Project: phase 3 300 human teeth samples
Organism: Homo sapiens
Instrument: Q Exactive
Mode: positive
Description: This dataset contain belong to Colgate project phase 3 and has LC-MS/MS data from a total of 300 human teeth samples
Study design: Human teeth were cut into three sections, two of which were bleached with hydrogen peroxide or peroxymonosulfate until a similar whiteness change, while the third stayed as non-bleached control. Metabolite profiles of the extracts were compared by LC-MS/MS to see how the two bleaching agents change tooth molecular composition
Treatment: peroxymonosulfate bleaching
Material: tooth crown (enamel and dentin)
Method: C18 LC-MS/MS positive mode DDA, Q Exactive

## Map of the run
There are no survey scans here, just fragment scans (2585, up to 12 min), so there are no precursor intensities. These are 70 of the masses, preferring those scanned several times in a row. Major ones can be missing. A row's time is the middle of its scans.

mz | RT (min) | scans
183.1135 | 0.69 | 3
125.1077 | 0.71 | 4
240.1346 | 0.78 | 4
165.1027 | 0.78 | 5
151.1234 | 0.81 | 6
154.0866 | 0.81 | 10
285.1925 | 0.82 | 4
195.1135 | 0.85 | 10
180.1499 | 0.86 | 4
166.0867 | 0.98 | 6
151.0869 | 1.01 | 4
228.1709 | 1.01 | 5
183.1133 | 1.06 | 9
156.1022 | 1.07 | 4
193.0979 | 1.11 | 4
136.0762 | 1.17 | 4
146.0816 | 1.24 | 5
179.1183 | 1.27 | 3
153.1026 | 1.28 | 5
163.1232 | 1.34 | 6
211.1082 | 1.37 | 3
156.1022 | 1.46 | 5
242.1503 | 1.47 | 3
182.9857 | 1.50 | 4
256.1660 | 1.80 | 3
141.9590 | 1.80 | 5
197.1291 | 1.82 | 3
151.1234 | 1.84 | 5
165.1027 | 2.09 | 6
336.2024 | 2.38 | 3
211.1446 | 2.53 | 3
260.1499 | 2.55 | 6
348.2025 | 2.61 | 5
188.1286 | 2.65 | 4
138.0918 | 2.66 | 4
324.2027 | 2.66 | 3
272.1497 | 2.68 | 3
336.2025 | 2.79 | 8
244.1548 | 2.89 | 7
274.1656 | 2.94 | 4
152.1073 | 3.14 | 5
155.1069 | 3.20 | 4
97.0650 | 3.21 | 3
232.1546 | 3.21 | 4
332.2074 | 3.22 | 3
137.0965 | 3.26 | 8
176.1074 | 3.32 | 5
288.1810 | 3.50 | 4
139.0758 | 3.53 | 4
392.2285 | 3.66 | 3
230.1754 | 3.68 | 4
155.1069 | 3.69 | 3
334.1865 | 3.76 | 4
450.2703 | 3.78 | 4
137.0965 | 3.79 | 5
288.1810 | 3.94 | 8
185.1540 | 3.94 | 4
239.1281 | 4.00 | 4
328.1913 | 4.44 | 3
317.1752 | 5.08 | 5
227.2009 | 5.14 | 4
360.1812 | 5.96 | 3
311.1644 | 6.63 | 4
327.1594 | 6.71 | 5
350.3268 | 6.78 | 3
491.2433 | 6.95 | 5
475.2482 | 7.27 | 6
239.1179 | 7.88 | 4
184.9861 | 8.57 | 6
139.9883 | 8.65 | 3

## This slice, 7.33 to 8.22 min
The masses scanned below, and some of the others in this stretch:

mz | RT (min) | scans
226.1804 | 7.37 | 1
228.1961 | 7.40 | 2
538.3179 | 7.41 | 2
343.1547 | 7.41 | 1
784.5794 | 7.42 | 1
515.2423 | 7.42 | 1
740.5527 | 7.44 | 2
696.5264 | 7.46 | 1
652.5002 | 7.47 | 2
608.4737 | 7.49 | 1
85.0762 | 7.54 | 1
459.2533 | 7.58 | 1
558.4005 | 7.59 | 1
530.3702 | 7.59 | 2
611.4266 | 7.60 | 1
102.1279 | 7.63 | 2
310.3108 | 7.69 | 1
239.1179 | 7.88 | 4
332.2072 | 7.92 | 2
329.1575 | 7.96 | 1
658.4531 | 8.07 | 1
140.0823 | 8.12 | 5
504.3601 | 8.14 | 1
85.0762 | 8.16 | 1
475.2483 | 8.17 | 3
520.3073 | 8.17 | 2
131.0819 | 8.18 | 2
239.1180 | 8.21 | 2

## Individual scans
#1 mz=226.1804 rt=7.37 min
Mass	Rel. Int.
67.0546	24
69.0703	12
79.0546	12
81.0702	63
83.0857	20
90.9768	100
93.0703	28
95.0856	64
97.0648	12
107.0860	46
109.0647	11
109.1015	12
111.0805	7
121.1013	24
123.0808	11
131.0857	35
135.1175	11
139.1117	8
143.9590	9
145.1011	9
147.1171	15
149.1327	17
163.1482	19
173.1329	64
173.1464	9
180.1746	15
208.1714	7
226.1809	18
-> Composition C13H24NO2+; not identified further.
Assigned peaks: m/z 67.0546 C5H7+ | m/z 69.0703 C5H9+ | m/z 79.0546 C6H7+ | m/z 81.0702 C6H9+ | m/z 83.0857 C6H11+ | m/z 93.0703 C7H9+ | m/z 95.0856 C7H11+ | m/z 97.0648 C6H9O+ | m/z 107.0860 C8H11+ | m/z 109.0647 C7H9O+ | m/z 109.1015 C8H13+ | m/z 111.0805 C7H11O+ | m/z 121.1013 C9H13+ | m/z 131.0857 C10H11+ | m/z 135.1175 C10H15+ (C3H9NO2 lost) | m/z 139.1117 C9H15O+ (C4H9NO lost) | m/z 145.1011 C11H13+ | m/z 147.1171 C11H15+ | m/z 149.1327 C11H17+ (C2H7NO2 lost) | m/z 163.1482 C12H19+ (CH5NO2 lost) | m/z 173.1329 C13H17+ (2 H2O + NH3 lost) | m/z 180.1746 C12H22N+ (CH2O2 lost) | m/z 226.1809 C13H24NO2+ precursor

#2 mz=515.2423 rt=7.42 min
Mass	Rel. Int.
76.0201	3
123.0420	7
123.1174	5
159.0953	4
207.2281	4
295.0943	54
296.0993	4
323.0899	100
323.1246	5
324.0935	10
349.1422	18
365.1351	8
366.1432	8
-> Tentative composition C30H36NaO6+. Another ion of the same compound would help confirm this.
Assigned peaks: m/z 123.0420 C5H8NaO2+ | m/z 123.1174 C9H15+ | m/z 295.0943 C16H16NaO4+ | m/z 323.0899 C17H16NaO5+ | m/z 349.1422 C20H22NaO4+

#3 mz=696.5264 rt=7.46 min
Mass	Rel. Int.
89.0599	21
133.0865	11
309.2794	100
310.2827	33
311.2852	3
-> [M+NH4]+ of C36H70O11; a weak lead is CCCCCCCCC=CCCCCCCCC(=O)OCCOCCOCCOCCOCCOCCOCCOCCOCCO or something close to it. Likely class: Fatty Acyls.
Assigned peaks: m/z 89.0599 C4H9O2+ | m/z 133.0865 C6H13O3+ | m/z 309.2794 C20H37O2+

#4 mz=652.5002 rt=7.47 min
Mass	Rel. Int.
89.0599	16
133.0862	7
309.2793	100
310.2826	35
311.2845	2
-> [M+NH4]+ of C34H66O10; a weak lead is CCCCCCCCC=CCCCCCCCC(=O)OCCOCCOCCOCCOCCOCCOCCOCCO or something close to it.
Assigned peaks: m/z 309.2793 C20H37O2+

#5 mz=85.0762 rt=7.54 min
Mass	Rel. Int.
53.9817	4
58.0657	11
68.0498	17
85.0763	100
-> C4H9N2+; most likely C4H8N2 as [M+H]+. No structure assigned.
Assigned peaks: m/z 58.0657 C3H8N+ (HCN lost) | m/z 68.0498 C4H6N+ (NH3 lost) | m/z 85.0763 C4H9N2+ precursor

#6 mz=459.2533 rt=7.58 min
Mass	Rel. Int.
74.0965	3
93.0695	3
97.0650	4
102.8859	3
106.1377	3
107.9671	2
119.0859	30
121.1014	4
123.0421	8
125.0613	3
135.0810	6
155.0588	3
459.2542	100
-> Fragments with one fitting formula: 135.0810 C9H11O+, 121.1014 C9H13+, 119.0859 C9H11+, 97.0650 C6H9O+, 74.0965 C4H12N+.

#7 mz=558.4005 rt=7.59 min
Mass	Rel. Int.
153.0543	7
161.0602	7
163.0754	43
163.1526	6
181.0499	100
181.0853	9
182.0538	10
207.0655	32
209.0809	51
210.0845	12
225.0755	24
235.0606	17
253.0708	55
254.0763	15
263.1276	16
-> [M+NH4]+ of C30H52O8; a weak lead is tetrapentyl cyclohexane-1,2,4,5-tetracarboxylate, CCCCCOC(=O)C1CC(C(=O)OCCCCC)C(C(=O)OCCCCC)CC1C(=O)OCCCCC or something close to it.
Assigned peaks: m/z 153.0543 C8H9O3+ | m/z 161.0602 C10H9O2+ | m/z 163.0754 C10H11O2+ | m/z 181.0499 C9H9O4+ | m/z 207.0655 C11H11O4+ | m/z 209.0809 C11H13O4+ | m/z 225.0755 C11H13O5+ | m/z 235.0606 C12H11O5+ | m/z 253.0708 C12H13O6+ | m/z 263.1276 C15H19O4+

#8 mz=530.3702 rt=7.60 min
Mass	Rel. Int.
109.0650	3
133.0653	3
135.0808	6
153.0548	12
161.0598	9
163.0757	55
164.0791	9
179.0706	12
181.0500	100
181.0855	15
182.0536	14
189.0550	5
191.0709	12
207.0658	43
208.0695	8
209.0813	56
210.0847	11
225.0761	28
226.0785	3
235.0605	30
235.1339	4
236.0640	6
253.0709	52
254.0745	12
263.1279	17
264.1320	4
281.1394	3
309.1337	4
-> C28H52NO8+; most likely C28H48O8 as [M+NH4]+. No structure assigned. A better scan would help confirm this.
Assigned peaks: m/z 135.0808 C9H11O+ | m/z 153.0548 C8H9O3+ | m/z 161.0598 C10H9O2+ | m/z 163.0757 C10H11O2+ | m/z 179.0706 C10H11O3+ | m/z 181.0500 C9H9O4+ | m/z 181.0855 C10H13O3+ | m/z 189.0550 C11H9O3+ | m/z 191.0709 C11H11O3+ | m/z 207.0658 C11H11O4+ | m/z 209.0813 C11H13O4+ | m/z 225.0761 C11H13O5+ | m/z 235.0605 C12H11O5+ | m/z 253.0709 C12H13O6+ | m/z 263.1279 C15H19O4+

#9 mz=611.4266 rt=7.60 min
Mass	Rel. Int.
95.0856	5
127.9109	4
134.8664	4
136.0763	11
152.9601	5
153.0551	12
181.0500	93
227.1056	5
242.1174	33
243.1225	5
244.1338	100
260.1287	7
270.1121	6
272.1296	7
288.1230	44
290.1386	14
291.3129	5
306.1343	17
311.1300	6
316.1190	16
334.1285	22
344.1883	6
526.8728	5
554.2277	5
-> Fragments with one fitting formula: 153.0551 C8H9O3+, 136.0763 C8H10NO+, 95.0856 C7H11+.

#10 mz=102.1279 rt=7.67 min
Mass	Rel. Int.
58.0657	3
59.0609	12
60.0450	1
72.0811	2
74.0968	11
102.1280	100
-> Composition C6H16N+; not identified further.
Assigned peaks: m/z 58.0657 C3H8N+ (C3H8 lost) | m/z 72.0811 C4H10N+ (C2H6 lost) | m/z 74.0968 C4H12N+ (C2H4 lost) | m/z 102.1280 C6H16N+ precursor

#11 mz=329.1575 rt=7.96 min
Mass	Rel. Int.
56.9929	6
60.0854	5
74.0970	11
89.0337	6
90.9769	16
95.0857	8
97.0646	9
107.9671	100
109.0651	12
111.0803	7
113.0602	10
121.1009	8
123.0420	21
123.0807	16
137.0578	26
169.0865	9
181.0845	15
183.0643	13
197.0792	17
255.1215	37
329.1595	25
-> Fragments with one fitting formula: 113.0602 C6H9O2+, 111.0803 C7H11O+, 109.0651 C7H9O+, 97.0646 C6H9O+, 95.0857 C7H11+, 74.0970 C4H12N+.

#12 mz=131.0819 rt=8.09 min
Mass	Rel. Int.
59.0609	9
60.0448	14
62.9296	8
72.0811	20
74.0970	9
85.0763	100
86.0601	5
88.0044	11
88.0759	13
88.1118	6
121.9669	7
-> C5H11N2O2+; most likely C5H10N2O2 as [M+H]+. No structure assigned.
Assigned peaks: m/z 59.0609 C2H7N2+ (C3H4O2 lost) | m/z 60.0448 C2H6NO+ (C3H5NO lost) | m/z 72.0811 C4H10N+ (CHNO2 lost) | m/z 85.0763 C4H9N2+ (CH2O2 lost) | m/z 86.0601 C4H8NO+ (CH3NO lost) | m/z 88.0759 C4H10NO+ (HNCO lost)
Possible structures for C5H10N2O2 [M+H]+ (probability): 0.20 O=C(O)C1CCCNN1 | 0.06 1-amino-l-proline, NN1CCCC1C(=O)O | 0.05 piperazine-2-carboxylic acid, O=C(O)C1CNCCN1 | 0.69 other

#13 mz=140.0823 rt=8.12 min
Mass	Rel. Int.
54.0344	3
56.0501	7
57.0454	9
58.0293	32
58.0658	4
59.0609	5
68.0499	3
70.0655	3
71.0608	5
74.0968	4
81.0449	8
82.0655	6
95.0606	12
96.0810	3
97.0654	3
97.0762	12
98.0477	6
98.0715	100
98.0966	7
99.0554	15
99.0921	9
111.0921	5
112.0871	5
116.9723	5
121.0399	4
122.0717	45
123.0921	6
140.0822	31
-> C6H10N3O+; most likely C6H9N3O as [M+H]+. No structure assigned.
Assigned peaks: m/z 56.0501 C3H6N+ (C3H4N2O lost) | m/z 57.0454 C2H5N2+ (C4H5NO lost) | m/z 58.0293 C2H4NO+ (C4H6N2 lost) | m/z 59.0609 C2H7N2+ (C4H3NO lost) | m/z 71.0608 C3H7N2+ (C3H3NO lost) | m/z 81.0449 C4H5N2+ (C2H5NO lost) | m/z 82.0655 C5H8N+ (CH2N2O lost) | m/z 95.0606 C5H7N2+ (CH3NO lost) | m/z 97.0762 C5H9N2+ (HNCO lost) | m/z 98.0715 C4H8N3+ (C2H2O lost) | m/z 99.0554 C4H7N2O+ (C2H3N lost) | m/z 112.0871 C5H10N3+ (CO lost) | m/z 122.0717 C6H8N3+ (H2O lost) | m/z 140.0822 C6H10N3O+ precursor

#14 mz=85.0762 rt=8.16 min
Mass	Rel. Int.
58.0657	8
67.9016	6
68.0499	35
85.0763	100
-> C4H9N2+; most likely C4H8N2 as [M+H]+. No structure assigned.
Assigned peaks: m/z 58.0657 C3H8N+ (HCN lost) | m/z 68.0499 C4H6N+ (NH3 lost) | m/z 85.0763 C4H9N2+ precursor

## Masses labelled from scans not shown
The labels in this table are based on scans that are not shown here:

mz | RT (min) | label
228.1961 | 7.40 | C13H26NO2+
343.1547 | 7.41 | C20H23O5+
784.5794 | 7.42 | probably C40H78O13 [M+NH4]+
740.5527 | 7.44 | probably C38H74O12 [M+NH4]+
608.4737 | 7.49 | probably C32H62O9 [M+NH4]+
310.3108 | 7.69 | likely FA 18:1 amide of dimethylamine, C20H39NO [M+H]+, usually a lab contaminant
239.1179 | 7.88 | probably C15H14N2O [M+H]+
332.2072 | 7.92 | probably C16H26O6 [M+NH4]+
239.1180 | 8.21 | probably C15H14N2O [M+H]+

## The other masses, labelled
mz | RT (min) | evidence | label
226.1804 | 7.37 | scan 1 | C13H24NO2+
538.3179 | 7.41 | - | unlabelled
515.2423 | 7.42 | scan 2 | tentatively C30H36NaO6+
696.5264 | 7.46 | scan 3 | tentatively CCCCCCCCC=CCCCCCCCC(=O)OCCOCCOCCOCCOCCOCCOCCOCCOCCO or an isomer, C36H70O11 [M+NH4]+, usually a lab contaminant
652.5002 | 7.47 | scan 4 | tentatively CCCCCCCCC=CCCCCCCCC(=O)OCCOCCOCCOCCOCCOCCOCCOCCO or an isomer, C34H66O10 [M+NH4]+, usually a lab contaminant
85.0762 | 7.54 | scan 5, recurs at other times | probably C4H8N2 [M+H]+ (perhaps background, or a peak's tail)
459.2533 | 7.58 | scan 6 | unlabelled
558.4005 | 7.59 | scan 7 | tentatively tetrapentyl cyclohexane-1,2,4,5-tetracarboxylate or an isomer, C30H52O8 [M+NH4]+, usually a lab contaminant
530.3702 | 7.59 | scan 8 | probably C28H48O8 [M+NH4]+
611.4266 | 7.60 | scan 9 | unlabelled
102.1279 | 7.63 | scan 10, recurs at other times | C6H16N+ (perhaps background, or a peak's tail)
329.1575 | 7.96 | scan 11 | unlabelled
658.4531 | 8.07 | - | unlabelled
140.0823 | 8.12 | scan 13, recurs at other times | probably C6H9N3O [M+H]+ (perhaps background, or a peak's tail)
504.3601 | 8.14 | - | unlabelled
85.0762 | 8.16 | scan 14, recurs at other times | probably C4H8N2 [M+H]+ (perhaps background, or a peak's tail)
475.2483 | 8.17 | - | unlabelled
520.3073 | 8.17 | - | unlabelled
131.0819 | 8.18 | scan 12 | probably C5H10N2O2 [M+H]+